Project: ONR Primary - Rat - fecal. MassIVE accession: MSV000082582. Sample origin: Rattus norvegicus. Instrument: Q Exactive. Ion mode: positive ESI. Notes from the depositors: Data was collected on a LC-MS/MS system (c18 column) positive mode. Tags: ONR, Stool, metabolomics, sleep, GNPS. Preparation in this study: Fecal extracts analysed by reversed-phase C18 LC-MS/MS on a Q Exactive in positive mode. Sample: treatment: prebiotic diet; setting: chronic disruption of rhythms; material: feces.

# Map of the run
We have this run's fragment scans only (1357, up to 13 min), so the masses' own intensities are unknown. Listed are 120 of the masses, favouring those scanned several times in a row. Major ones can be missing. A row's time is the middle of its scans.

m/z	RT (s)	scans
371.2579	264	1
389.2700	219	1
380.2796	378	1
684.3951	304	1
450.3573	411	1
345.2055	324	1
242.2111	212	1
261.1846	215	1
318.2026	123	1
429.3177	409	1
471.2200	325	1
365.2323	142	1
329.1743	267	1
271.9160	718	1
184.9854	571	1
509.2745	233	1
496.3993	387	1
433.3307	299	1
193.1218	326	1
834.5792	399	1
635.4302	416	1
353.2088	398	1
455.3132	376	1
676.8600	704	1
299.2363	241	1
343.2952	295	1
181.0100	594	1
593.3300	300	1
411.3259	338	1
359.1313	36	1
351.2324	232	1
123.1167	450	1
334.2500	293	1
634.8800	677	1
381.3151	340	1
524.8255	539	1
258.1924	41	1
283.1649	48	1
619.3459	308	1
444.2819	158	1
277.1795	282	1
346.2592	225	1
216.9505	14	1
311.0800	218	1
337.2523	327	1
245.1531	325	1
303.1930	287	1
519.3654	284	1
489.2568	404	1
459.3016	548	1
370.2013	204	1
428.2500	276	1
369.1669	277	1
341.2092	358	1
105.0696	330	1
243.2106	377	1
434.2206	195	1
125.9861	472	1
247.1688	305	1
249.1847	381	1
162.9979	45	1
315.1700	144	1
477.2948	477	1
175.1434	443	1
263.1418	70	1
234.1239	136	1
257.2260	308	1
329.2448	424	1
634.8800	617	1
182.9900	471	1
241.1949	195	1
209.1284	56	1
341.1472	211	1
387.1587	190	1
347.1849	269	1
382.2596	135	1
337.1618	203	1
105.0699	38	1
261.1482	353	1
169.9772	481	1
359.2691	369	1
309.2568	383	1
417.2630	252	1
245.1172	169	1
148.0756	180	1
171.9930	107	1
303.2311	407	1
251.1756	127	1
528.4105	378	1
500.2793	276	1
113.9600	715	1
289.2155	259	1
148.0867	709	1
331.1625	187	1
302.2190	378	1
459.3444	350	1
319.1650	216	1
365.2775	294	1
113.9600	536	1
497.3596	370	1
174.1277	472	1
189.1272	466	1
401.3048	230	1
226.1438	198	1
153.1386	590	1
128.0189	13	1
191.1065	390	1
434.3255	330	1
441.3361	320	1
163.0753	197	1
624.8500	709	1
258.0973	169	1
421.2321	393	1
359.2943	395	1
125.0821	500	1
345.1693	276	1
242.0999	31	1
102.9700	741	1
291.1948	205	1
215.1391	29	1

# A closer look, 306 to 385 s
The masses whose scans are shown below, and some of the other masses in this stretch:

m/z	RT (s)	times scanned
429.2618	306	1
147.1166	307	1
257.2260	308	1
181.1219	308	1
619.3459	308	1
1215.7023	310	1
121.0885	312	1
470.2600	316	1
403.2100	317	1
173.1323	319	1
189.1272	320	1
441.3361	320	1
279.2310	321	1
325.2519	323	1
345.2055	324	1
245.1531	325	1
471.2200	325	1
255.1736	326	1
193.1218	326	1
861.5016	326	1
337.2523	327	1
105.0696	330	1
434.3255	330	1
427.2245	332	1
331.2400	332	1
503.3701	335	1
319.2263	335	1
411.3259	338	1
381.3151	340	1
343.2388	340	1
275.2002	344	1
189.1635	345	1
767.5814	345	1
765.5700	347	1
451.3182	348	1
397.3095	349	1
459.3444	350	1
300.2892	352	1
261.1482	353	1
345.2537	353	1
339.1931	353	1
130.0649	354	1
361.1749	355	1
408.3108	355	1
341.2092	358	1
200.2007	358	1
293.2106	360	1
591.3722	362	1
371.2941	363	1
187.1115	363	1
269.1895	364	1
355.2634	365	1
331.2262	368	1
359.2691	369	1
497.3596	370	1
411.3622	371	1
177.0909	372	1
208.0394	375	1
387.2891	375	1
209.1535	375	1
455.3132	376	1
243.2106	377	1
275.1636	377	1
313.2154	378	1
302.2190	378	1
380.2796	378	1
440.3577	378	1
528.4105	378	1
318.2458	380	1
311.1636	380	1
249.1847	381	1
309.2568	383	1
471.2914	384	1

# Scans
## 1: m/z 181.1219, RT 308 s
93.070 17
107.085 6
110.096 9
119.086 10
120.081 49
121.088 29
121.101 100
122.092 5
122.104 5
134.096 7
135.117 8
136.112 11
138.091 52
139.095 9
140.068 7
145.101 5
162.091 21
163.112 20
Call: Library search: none. Formula: undetermined. Neutral losses: H2O to 163.112, C2H4O2 to 121.101. Small ions: 138.091 C8H12NO+, 136.112 C9H14N+, 135.117 C10H15+, 134.096 C9H12N+, 121.101 C9H13+, 120.081 C8H10N+, 119.086 C9H11+, 110.096 C7H12N+, 107.085 C8H11+, 93.070 C7H9+. Often a marker: 120.081 (phenylalanine immonium); isomers are possible.

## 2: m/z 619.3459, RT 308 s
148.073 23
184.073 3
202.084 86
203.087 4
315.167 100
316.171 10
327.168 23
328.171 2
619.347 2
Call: [M+Na]+ of C33H48N4O6, probably Stercobilinogen, CCC1C(=O)NC(Cc2[nH]c(Cc3[nH]c(CC4NC(=O)C(C)C4CC)c(C)c3CCC(=O)O)c(CCC(=O)O)c2C)C1C.
Possible structures for C33H48N4O6 [M+Na]+ (probability):
Stercobilinogen, CCC1C(=O)NC(Cc2[nH]c(Cc3[nH]c(CC4NC(=O)C(C)C4CC)c(C)c3CCC(=O)O)c(CCC(=O)O)c2C)C1C (0.77)
something else (0.23)
Peak formulas, by exact mass:
619.347 C33H48N4NaO6+ precursor
202.084 C10H13NNaO2+
148.073 C7H11NNaO+

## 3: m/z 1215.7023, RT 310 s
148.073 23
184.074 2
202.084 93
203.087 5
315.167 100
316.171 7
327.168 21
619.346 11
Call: Comes out with scan 2, and together they fit one molecule, C33H48N4O6, as [M+Na]+ there and [2M+Na]+ here. The ion is then C66H96N8NaO12+.
Peak formulas, by exact mass:
148.073 C7H11NNaO+

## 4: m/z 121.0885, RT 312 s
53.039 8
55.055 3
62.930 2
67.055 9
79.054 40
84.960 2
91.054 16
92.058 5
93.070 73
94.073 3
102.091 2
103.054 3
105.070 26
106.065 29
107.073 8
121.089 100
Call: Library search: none. Formula: undetermined. Small ions: 106.065 C7H8N+, 105.070 C8H9+, 93.070 C7H9+, 91.054 C7H7+, 79.054 C6H7+, 67.055 C5H7+, 53.039 C4H5+. Often a marker: 91.054 (benzyl or tropylium); isomers are possible.

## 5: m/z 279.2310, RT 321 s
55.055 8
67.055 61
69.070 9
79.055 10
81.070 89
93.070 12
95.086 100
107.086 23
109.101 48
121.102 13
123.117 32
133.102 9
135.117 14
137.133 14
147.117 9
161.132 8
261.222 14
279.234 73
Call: C18H32O3, seen as [M+H-H2O]+: FA 18:2;O.
Peak formulas, by exact mass:
279.234 C18H31O2+ precursor
261.222 C18H29O+ (loss of H2O)
147.117 C11H15+ (loss of C7H16O2)
137.133 C10H17+ (loss of C8H14O2)
135.117 C10H15+ (loss of C8H16O2)
133.102 C10H13+ (loss of C8H18O2)
123.117 C9H15+ (loss of C9H16O2)
121.102 C9H13+ (loss of C9H18O2)
109.101 C8H13+ (loss of C10H18O2)
107.086 C8H11+ (loss of C10H20O2)
95.086 C7H11+ (loss of C11H20O2)
93.070 C7H9+ (loss of C11H22O2)
81.070 C6H9+ (loss of C12H22O2)
79.055 C6H7+
69.070 C5H9+
67.055 C5H7+
55.055 C4H7+

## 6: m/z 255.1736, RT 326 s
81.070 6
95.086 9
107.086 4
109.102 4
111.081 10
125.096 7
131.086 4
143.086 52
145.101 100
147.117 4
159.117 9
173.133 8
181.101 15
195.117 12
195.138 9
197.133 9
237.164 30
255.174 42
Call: Tentative composition C18H23O+.
Peak formulas, by exact mass:
255.174 C18H23O+ precursor
237.164 C18H21+ (loss of H2O)
197.133 C15H17+ (loss of C3H6O)
195.117 C15H15+ (loss of C3H8O)
181.101 C14H13+ (loss of C4H10O)
173.133 C13H17+ (loss of C5H6O)
159.117 C12H15+ (loss of C6H8O)
145.101 C11H13+ (loss of C7H10O)
143.086 C11H11+ (loss of C7H12O)
125.096 C8H13O+ (loss of C10H10)
111.081 C7H11O+ (loss of C11H12)
107.086 C8H11+ (loss of C10H12O)
95.086 C7H11+ (loss of C11H12O)
81.070 C6H9+ (loss of C12H14O)

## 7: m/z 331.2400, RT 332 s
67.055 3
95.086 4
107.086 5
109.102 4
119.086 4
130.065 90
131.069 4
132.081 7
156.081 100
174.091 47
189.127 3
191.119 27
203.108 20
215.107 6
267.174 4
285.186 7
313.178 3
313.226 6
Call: Tentative composition C20H31N2O2+.
Peak formulas, by exact mass:
313.226 C20H29N2O+ (loss of H2O)
285.186 C19H25O2+ (loss of CH6N2)
267.174 C19H23O+
215.107 C14H15O2+ (loss of C6H16N2)
203.108 C13H15O2+ (loss of C7H16N2)
191.119 C11H15N2O+ (loss of C9H16O)
174.091 C11H12NO+ (loss of C9H19NO)
156.081 C11H10N+ (loss of C9H21NO2)
132.081 C9H10N+ (loss of C11H21NO2)
130.065 C9H8N+
119.086 C9H11+
109.102 C8H13+
107.086 C8H11+

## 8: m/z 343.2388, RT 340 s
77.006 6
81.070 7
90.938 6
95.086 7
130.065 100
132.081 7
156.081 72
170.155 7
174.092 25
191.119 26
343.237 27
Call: Tentative composition C24H32Na+. This ion alone may not settle the call. Much of the strong signal is not assigned to this ion.

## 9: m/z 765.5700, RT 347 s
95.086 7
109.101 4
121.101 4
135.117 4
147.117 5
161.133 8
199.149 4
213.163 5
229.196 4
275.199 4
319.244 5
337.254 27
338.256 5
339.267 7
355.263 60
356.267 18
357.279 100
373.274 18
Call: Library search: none. Formula: undetermined. Small ions: 161.133 C12H17+, 95.086 C7H11+.

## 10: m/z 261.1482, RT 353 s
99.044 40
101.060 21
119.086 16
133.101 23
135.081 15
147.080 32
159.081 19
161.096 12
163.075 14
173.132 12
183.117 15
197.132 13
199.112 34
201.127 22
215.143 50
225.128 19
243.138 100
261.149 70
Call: Ion C16H21O3+, likely [M+H]+ of C16H20O3; structure open.
Possible structures (probability):
CC(O)C=CC1C=CC(=O)C1=CCCCCCC(=O)O as [M+H-H2O]+ (0.05)
CC=CCC1C=CC(=O)C1=CCC1CCCC(=O)O1 as [M+H]+ (0.05)
something else (0.90)
Peak formulas, by exact mass:
261.149 C16H21O3+ precursor
243.138 C16H19O2+ (loss of H2O)
225.128 C16H17O+ (loss of 2 H2O)
215.143 C15H19O+ (loss of CH2O2)
201.127 C14H17O+ (loss of C2H4O2)
199.112 C14H15O+ (loss of C2H6O2)
197.132 C15H17+ (loss of CH2O2 + H2O)
183.117 C14H15+ (loss of C2H6O3)
173.132 C13H17+ (loss of C3H4O3)
163.075 C10H11O2+ (loss of C6H10O)
161.096 C11H13O+ (loss of C5H8O2)
159.081 C11H11O+ (loss of C5H10O2)
147.080 C10H11O+ (loss of C6H10O2)
135.081 C9H11O+ (loss of C7H10O2)
133.101 C10H13+ (loss of C6H8O3)
119.086 C9H11+ (loss of C7H10O3)
101.060 C5H9O2+ (loss of C11H12O)
99.044 C5H7O2+ (loss of C11H14O)

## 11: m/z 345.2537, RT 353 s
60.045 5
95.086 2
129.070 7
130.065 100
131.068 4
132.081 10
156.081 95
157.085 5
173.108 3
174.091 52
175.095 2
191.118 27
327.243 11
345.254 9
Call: Ion C21H33N2O2+, likely [M+H]+ of C21H32N2O2; structure open.
Possible structures for C21H32N2O2 [M+H]+ (probability):
CCCCCCCCCC(=O)NC(CO)Cc1c[nH]c2ccccc12 (in silico) (0.21)
something else (0.79)
Peak formulas, by exact mass:
345.254 C21H33N2O2+ precursor
327.243 C21H31N2O+ (loss of H2O)
191.118 C11H15N2O+ (loss of C10H18O)
174.091 C11H12NO+ (loss of C10H21NO)
156.081 C11H10N+ (loss of C10H23NO2)
132.081 C9H10N+
130.065 C9H8N+
129.070 C10H9+
60.045 C2H6NO+

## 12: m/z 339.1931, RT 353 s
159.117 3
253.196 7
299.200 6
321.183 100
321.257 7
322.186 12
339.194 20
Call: Ion C20H28NaO3+, likely [M+Na]+ of C20H28O3; structure open.
Possible structures for C20H28O3 [M+Na]+ (probability):
CC(C)(O)c1ccc2c(c1)CCC1C(C)(C(=O)O)CCCC21C (0.47)
CC(C)c1ccc2c(c1)C(O)CC1C(C)(C(=O)O)CCCC21C (0.10)
something else (0.43)
Peak formulas, by exact mass:
339.194 C20H28NaO3+ precursor
321.183 C20H26NaO2+ (loss of H2O)
299.200 C20H27O2+ (loss of HNaO)
253.196 C19H25+ (loss of CH3NaO3)

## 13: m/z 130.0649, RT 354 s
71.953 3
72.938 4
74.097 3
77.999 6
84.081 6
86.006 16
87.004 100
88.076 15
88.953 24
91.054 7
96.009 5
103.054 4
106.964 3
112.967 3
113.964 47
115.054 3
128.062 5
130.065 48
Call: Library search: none. Formula: undetermined.

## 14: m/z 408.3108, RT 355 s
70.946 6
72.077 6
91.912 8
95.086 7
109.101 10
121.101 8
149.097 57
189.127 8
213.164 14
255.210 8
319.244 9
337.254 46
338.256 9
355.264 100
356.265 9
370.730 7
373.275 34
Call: The ion is C24H42NO4+.
Peak formulas, by exact mass:
373.275 C24H37O3+ (loss of H2O + NH3)
355.264 C24H35O2+ (loss of 2 H2O + NH3)
337.254 C24H33O+
319.244 C24H31+
213.164 C16H21+
189.127 C13H17O+
149.097 C10H13O+
121.101 C9H13+
109.101 C8H13+
95.086 C7H11+

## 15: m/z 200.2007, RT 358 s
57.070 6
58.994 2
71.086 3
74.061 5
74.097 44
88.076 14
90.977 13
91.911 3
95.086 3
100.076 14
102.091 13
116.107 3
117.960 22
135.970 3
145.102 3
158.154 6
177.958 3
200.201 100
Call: Ion C12H26NO+, likely [M+H]+ of C12H25NO; structure open.
Possible structures for C12H25NO [M+H]+ (probability):
N,N-diethyloctanamide, CCCCCCCC(=O)N(CC)CC (0.09)
Dodecanamide, CCCCCCCCCCCC(N)=O (0.07)
something else (0.84)
Peak formulas, by exact mass:
200.201 C12H26NO+ precursor
158.154 C9H20NO+ (loss of C3H6)
116.107 C6H14NO+ (loss of C6H12)
102.091 C5H12NO+ (loss of C7H14)
100.076 C5H10NO+ (loss of C7H16)
95.086 C7H11+
88.076 C4H10NO+ (loss of C8H16)
74.097 C4H12N+ (loss of C8H14O)
74.061 C3H8NO+ (loss of C9H18)
71.086 C5H11+ (loss of C7H15NO)
57.070 C4H9+ (loss of C8H17NO)

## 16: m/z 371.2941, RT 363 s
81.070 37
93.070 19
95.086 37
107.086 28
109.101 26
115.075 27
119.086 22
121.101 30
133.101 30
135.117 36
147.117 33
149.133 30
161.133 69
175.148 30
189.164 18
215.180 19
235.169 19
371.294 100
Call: The ion is C25H39O2+.
Peak formulas, by exact mass:
371.294 C25H39O2+ precursor
235.169 C15H23O2+ (loss of C10H16)
215.180 C16H23+ (loss of C9H16O2)
189.164 C14H21+ (loss of C11H18O2)
175.148 C13H19+ (loss of C12H20O2)
161.133 C12H17+
149.133 C11H17+
147.117 C11H15+
135.117 C10H15+
133.101 C10H13+
121.101 C9H13+
119.086 C9H11+
115.075 C6H11O2+
109.101 C8H13+
107.086 C8H11+
95.086 C7H11+
93.070 C7H9+
81.070 C6H9+

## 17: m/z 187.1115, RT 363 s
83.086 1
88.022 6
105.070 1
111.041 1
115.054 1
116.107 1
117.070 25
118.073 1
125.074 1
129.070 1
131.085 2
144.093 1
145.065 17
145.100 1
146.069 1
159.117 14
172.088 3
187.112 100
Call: The ion is C13H15O+.
Peak formulas, by exact mass:
187.112 C13H15O+ precursor
172.088 C12H12O+•
159.117 C12H15+ (loss of CO)
145.065 C10H9O+ (loss of C3H6)
131.085 C10H11+ (loss of C3H4O)
117.070 C9H9+ (loss of C4H6O)
83.086 C6H11+ (loss of C7H4O)

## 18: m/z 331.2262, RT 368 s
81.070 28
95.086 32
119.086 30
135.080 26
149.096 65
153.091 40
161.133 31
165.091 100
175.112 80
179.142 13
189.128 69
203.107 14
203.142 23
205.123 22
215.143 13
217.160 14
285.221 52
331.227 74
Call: The ion is C21H31O3+.
Peak formulas, by exact mass:
331.227 C21H31O3+ precursor
285.221 C20H29O+ (loss of CH2O2)
217.160 C15H21O+ (loss of C6H10O2)
215.143 C15H19O+ (loss of C6H12O2)
205.123 C13H17O2+ (loss of C8H14O)
203.107 C13H15O2+ (loss of C8H16O)
189.128 C13H17O+ (loss of C8H14O2)
179.142 C12H19O+ (loss of C9H12O2)
175.112 C12H15O+ (loss of C9H16O2)
165.091 C10H13O2+ (loss of C11H18O)
161.133 C12H17+ (loss of C9H14O3)
153.091 C9H13O2+ (loss of C12H18O)
149.096 C10H13O+ (loss of C11H18O2)
135.080 C9H11O+ (loss of C12H20O2)
119.086 C9H11+
95.086 C7H11+
81.070 C6H9+

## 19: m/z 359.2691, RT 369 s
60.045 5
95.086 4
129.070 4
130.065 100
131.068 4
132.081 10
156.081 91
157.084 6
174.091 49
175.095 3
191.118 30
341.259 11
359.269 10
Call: Ion C22H35N2O2+, likely [M+H]+ of C22H34N2O2; structure open. Likely class: Indoles and derivatives.
Possible structures for C22H34N2O2 [M+H]+ (probability):
CCCCCCCCCCC(=O)NC(CO)Cc1c[nH]c2ccccc12 (in silico) (0.21)
something else (0.79)
Peak formulas, by exact mass:
359.269 C22H35N2O2+ precursor
341.259 C22H33N2O+ (loss of H2O)
191.118 C11H15N2O+ (loss of C11H20O)
174.091 C11H12NO+ (loss of C11H23NO)
156.081 C11H10N+
132.081 C9H10N+
130.065 C9H8N+
129.070 C10H9+
95.086 C7H11+
60.045 C2H6NO+

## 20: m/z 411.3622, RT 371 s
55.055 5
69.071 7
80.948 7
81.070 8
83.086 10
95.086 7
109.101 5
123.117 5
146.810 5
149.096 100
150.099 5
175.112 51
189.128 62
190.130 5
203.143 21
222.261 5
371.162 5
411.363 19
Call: The ion is C29H47O+. Likely class: Prenol lipids.
Peak formulas, by exact mass:
411.363 C29H47O+ precursor
203.143 C14H19O+
189.128 C13H17O+
175.112 C12H15O+
149.096 C10H13O+
123.117 C9H15+
109.101 C8H13+
95.086 C7H11+
83.086 C6H11+
81.070 C6H9+
69.071 C5H9+
55.055 C4H7+

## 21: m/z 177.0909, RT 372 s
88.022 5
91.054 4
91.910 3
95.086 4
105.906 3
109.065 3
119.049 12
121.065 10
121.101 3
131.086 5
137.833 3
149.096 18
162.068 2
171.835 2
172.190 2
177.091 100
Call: The ion is C11H13O2+.
Peak formulas, by exact mass:
177.091 C11H13O2+ precursor
162.068 C10H10O2+•
149.096 C10H13O+ (loss of CO)
131.086 C10H11+ (loss of CH2O2)
121.101 C9H13+ (loss of C2O2)
121.065 C8H9O+ (loss of C3H4O)
119.049 C8H7O+ (loss of C3H6O)
109.065 C7H9O+ (loss of C4H4O)
95.086 C7H11+ (loss of C4H2O2)
91.054 C7H7+ (loss of C4H6O2)

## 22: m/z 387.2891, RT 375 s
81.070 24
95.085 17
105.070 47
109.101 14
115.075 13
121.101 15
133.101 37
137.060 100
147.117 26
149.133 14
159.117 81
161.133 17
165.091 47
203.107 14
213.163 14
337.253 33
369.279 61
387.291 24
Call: The ion is C25H39O3+.
Possible structures (probability):
COC(=O)CCC(C)C1CCC2C3=CC=C4CC(O)CCC4(C)C3CCC21C as [M+H]+ (0.14)
COC(=O)CCC(C)C1CCC2C3CC(=O)C4CC=CCC4(C)C3CCC12C as [M+H]+ (0.04)
COC(=O)CCC(C)C1CCC2C3CC(=O)C4CC(O)CCC4(C)C3CCC12C as [M+H-H2O]+ (0.03)
something else (0.79)
Peak formulas, by exact mass:
387.291 C25H39O3+ precursor
369.279 C25H37O2+ (loss of H2O)
337.253 C24H33O+
213.163 C16H21+ (loss of C9H18O3)
203.107 C13H15O2+ (loss of C12H24O)
165.091 C10H13O2+
161.133 C12H17+
159.117 C12H15+
149.133 C11H17+
147.117 C11H15+
137.060 C8H9O2+
133.101 C10H13+
121.101 C9H13+
115.075 C6H11O2+
109.101 C8H13+
105.070 C8H9+
95.085 C7H11+
81.070 C6H9+

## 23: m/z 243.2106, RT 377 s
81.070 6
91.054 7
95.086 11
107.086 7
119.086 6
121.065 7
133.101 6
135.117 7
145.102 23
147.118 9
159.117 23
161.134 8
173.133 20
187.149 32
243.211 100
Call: The ion is C18H27+.
Possible structures for C18H28O [M+H-H2O]+ (probability):
CCC=CCC=CCC=CC=CC(O)CC=CCC (in silico) (0.04)
CCC=CCC=CC=CC(O)CC=CCC=CCC (in silico) (0.03)
CCC=CCC=CCC=CCC=CC=CC(O)CC (in silico) (0.03)
something else (0.90)
Peak formulas, by exact mass:
243.211 C18H27+ precursor
187.149 C14H19+ (loss of C4H8)
173.133 C13H17+ (loss of C5H10)
161.134 C12H17+ (loss of C6H10)
159.117 C12H15+ (loss of C6H12)
147.118 C11H15+ (loss of C7H12)
145.102 C11H13+ (loss of C7H14)
135.117 C10H15+ (loss of C8H12)
133.101 C10H13+ (loss of C8H14)
119.086 C9H11+ (loss of C9H16)
107.086 C8H11+ (loss of C10H16)
95.086 C7H11+ (loss of C11H16)
91.054 C7H7+ (loss of C11H20)
81.070 C6H9+ (loss of C12H18)

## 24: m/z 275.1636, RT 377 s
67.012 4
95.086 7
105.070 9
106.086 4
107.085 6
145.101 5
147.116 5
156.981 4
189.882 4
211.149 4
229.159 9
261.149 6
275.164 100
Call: The ion is C17H23O3+.
Possible structures for C17H22O3 [M+H]+ (probability):
CC12CCCC3(OC1=O)C2CCC1=CC(=O)CCC13C (0.21)
CC1(C(=O)O)CCCC2(C)C3=CC(=O)CCC3=CCC12 (0.09)
CC12CCC3=C(COC3=O)C1CC1CC1(C)C1(CO1)C2 (0.05)
CC1C(C)C2CC1C1C3CC(C21)C1(CC(=O)OC1=O)C3 (0.04)
something else (0.61)
Peak formulas, by exact mass:
275.164 C17H23O3+ precursor
261.149 C16H21O3+ (loss of CH2)
229.159 C16H21O+ (loss of CH2O2)
211.149 C16H19+ (loss of CH2O2 + H2O)
147.116 C11H15+ (loss of C6H8O3)
145.101 C11H13+ (loss of C6H10O3)
107.085 C8H11+ (loss of C9H12O3)
105.070 C8H9+ (loss of C9H14O3)
95.086 C7H11+ (loss of C10H12O3)

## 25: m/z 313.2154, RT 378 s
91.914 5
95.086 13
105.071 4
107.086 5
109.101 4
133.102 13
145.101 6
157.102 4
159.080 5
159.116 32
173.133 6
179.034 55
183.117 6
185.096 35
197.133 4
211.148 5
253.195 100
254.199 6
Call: The ion is C21H29O2+.
Peak formulas, by exact mass:
253.195 C19H25+ (loss of C2H4O2)
211.148 C16H19+ (loss of C5H10O2)
197.133 C15H17+ (loss of C6H12O2)
185.096 C13H13O+ (loss of C8H16O)
183.117 C14H15+ (loss of C7H14O2)
173.133 C13H17+ (loss of C8H12O2)
159.116 C12H15+ (loss of C9H14O2)
159.080 C11H11O+ (loss of C10H18O)
157.102 C12H13+ (loss of C9H16O2)
145.101 C11H13+ (loss of C10H16O2)
133.102 C10H13+ (loss of C11H16O2)
109.101 C8H13+
107.086 C8H11+
95.086 C7H11+

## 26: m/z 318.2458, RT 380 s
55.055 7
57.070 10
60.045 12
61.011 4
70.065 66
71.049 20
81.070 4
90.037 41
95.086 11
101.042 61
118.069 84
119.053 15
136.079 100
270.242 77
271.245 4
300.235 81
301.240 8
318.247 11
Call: Ion C17H36NO2S+, likely [M+H]+ of C17H35NO2S; structure open.
Possible structures for C17H35NO2S [M+H]+ (probability):
N-(1-hydroxy-4-methylsulfanylbutan-2-yl)dodecanamide, CCCCCCCCCCCC(=O)NC(CO)CCSC (0.23)
something else (0.77)
Peak formulas, by exact mass:
318.247 C17H36NO2S+ precursor
300.235 C17H34NOS+ (loss of H2O)
270.242 C16H32NO2+ (loss of CH4S)
136.079 C5H14NOS+ (loss of C12H22O)
119.053 C5H11OS+ (loss of C12H25NO)
118.069 C5H12NS+
101.042 C5H9S+
95.086 C7H11+
90.037 C3H8NS+
71.049 C4H7O+
70.065 C4H8N+
60.045 C2H6NO+
57.070 C4H9+
55.055 C4H7+

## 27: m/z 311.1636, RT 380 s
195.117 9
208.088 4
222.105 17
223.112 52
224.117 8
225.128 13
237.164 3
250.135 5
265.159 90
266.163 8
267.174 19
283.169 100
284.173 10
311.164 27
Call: The ion is C20H23O3+.
Peak formulas, by exact mass:
311.164 C20H23O3+ precursor
283.169 C19H23O2+ (loss of CO)
267.174 C19H23O+ (loss of CO2)
265.159 C19H21O+ (loss of CH2O2)
225.128 C16H17O+ (loss of C4H6O2)
223.112 C16H15O+ (loss of C4H8O2)
222.105 C16H14O+•
195.117 C15H15+ (loss of C5H8O3)

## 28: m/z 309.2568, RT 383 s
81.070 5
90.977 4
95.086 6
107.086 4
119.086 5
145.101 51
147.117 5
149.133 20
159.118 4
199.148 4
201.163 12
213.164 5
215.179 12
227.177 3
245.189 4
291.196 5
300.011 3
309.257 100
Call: The ion is C23H33+. Possibly formed in the source.
Peak formulas, by exact mass:
309.257 C23H33+ precursor
215.179 C16H23+ (loss of C7H10)
213.164 C16H21+ (loss of C7H12)
201.163 C15H21+ (loss of C8H12)
199.148 C15H19+ (loss of C8H14)
159.118 C12H15+ (loss of C11H18)
149.133 C11H17+ (loss of C12H16)
147.117 C11H15+ (loss of C12H18)
145.101 C11H13+ (loss of C12H20)
119.086 C9H11+ (loss of C14H22)
107.086 C8H11+
95.086 C7H11+
81.070 C6H9+

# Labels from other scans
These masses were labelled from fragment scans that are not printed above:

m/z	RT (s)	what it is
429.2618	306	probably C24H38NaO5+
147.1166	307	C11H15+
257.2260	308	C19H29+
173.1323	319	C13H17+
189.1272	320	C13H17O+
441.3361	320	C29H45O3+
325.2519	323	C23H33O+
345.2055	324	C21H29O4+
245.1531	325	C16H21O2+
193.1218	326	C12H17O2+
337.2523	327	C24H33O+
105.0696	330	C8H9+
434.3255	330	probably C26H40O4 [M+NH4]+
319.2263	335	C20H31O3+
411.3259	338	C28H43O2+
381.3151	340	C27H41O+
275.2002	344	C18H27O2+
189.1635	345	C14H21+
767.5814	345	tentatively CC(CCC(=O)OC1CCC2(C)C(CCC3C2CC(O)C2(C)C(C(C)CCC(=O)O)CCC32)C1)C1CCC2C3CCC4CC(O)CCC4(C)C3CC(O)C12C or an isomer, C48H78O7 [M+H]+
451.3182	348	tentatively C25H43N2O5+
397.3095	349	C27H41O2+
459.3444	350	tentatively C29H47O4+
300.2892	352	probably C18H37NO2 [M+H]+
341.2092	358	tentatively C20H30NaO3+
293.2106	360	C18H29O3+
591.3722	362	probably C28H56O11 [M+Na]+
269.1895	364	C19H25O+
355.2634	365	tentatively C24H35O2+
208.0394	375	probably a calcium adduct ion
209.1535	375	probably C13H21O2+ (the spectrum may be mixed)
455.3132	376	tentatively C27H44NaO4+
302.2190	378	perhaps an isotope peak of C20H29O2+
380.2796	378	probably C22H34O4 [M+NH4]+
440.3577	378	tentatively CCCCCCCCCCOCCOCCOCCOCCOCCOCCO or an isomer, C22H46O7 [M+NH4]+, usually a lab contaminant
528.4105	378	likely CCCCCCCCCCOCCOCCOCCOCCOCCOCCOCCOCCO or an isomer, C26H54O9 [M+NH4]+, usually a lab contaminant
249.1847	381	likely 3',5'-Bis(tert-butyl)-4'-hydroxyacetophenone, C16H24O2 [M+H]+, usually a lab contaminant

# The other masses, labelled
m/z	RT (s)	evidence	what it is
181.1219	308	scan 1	unknown
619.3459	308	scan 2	likely Stercobilinogen, C33H48N4O6 [M+Na]+
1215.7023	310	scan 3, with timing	probably [2M+Na]+ of the molecule that gives 619.3459 (likely Stercobilinogen)
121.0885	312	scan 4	unknown
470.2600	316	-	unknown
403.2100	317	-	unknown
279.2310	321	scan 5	putatively FA 18:2;O, C18H32O3 [M+H-H2O]+
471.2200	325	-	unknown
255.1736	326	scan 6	tentatively C18H23O+
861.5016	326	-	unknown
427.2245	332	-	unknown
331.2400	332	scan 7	tentatively C20H31N2O2+
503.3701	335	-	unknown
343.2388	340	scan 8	tentatively C24H32Na+ (the spectrum may be mixed)
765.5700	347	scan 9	unknown
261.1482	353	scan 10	probably C16H20O3 [M+H]+
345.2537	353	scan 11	probably C21H32N2O2 [M+H]+
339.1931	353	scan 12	probably C20H28O3 [M+Na]+
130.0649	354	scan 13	unknown
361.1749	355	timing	probably [M+2Na-H]+ of the molecule that gives 339.1931 (C20H28O3)
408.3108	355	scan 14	C24H42NO4+
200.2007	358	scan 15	probably C12H25NO [M+H]+
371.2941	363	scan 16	C25H39O2+
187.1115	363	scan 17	C13H15O+
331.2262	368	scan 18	C21H31O3+
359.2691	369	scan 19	probably C22H34N2O2 [M+H]+
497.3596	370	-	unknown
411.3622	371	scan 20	C29H47O+
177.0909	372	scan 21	C11H13O2+
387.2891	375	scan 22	C25H39O3+
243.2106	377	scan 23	C18H27+
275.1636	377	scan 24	C17H23O3+
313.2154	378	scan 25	C21H29O2+
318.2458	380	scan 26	probably C17H35NO2S [M+H]+
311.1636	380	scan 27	C20H23O3+
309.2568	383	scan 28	probably C23H33+
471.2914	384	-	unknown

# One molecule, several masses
- At 308 s, 2 masses probably come from one molecule, likely Stercobilinogen (C33H48N4O6): 619.3459 [M+Na]+ and 1215.7023 [2M+Na]+.
- At 353 s, 2 masses probably come from one molecule, C20H28O3: 339.1931 [M+Na]+ and 361.1749 [M+2Na-H]+.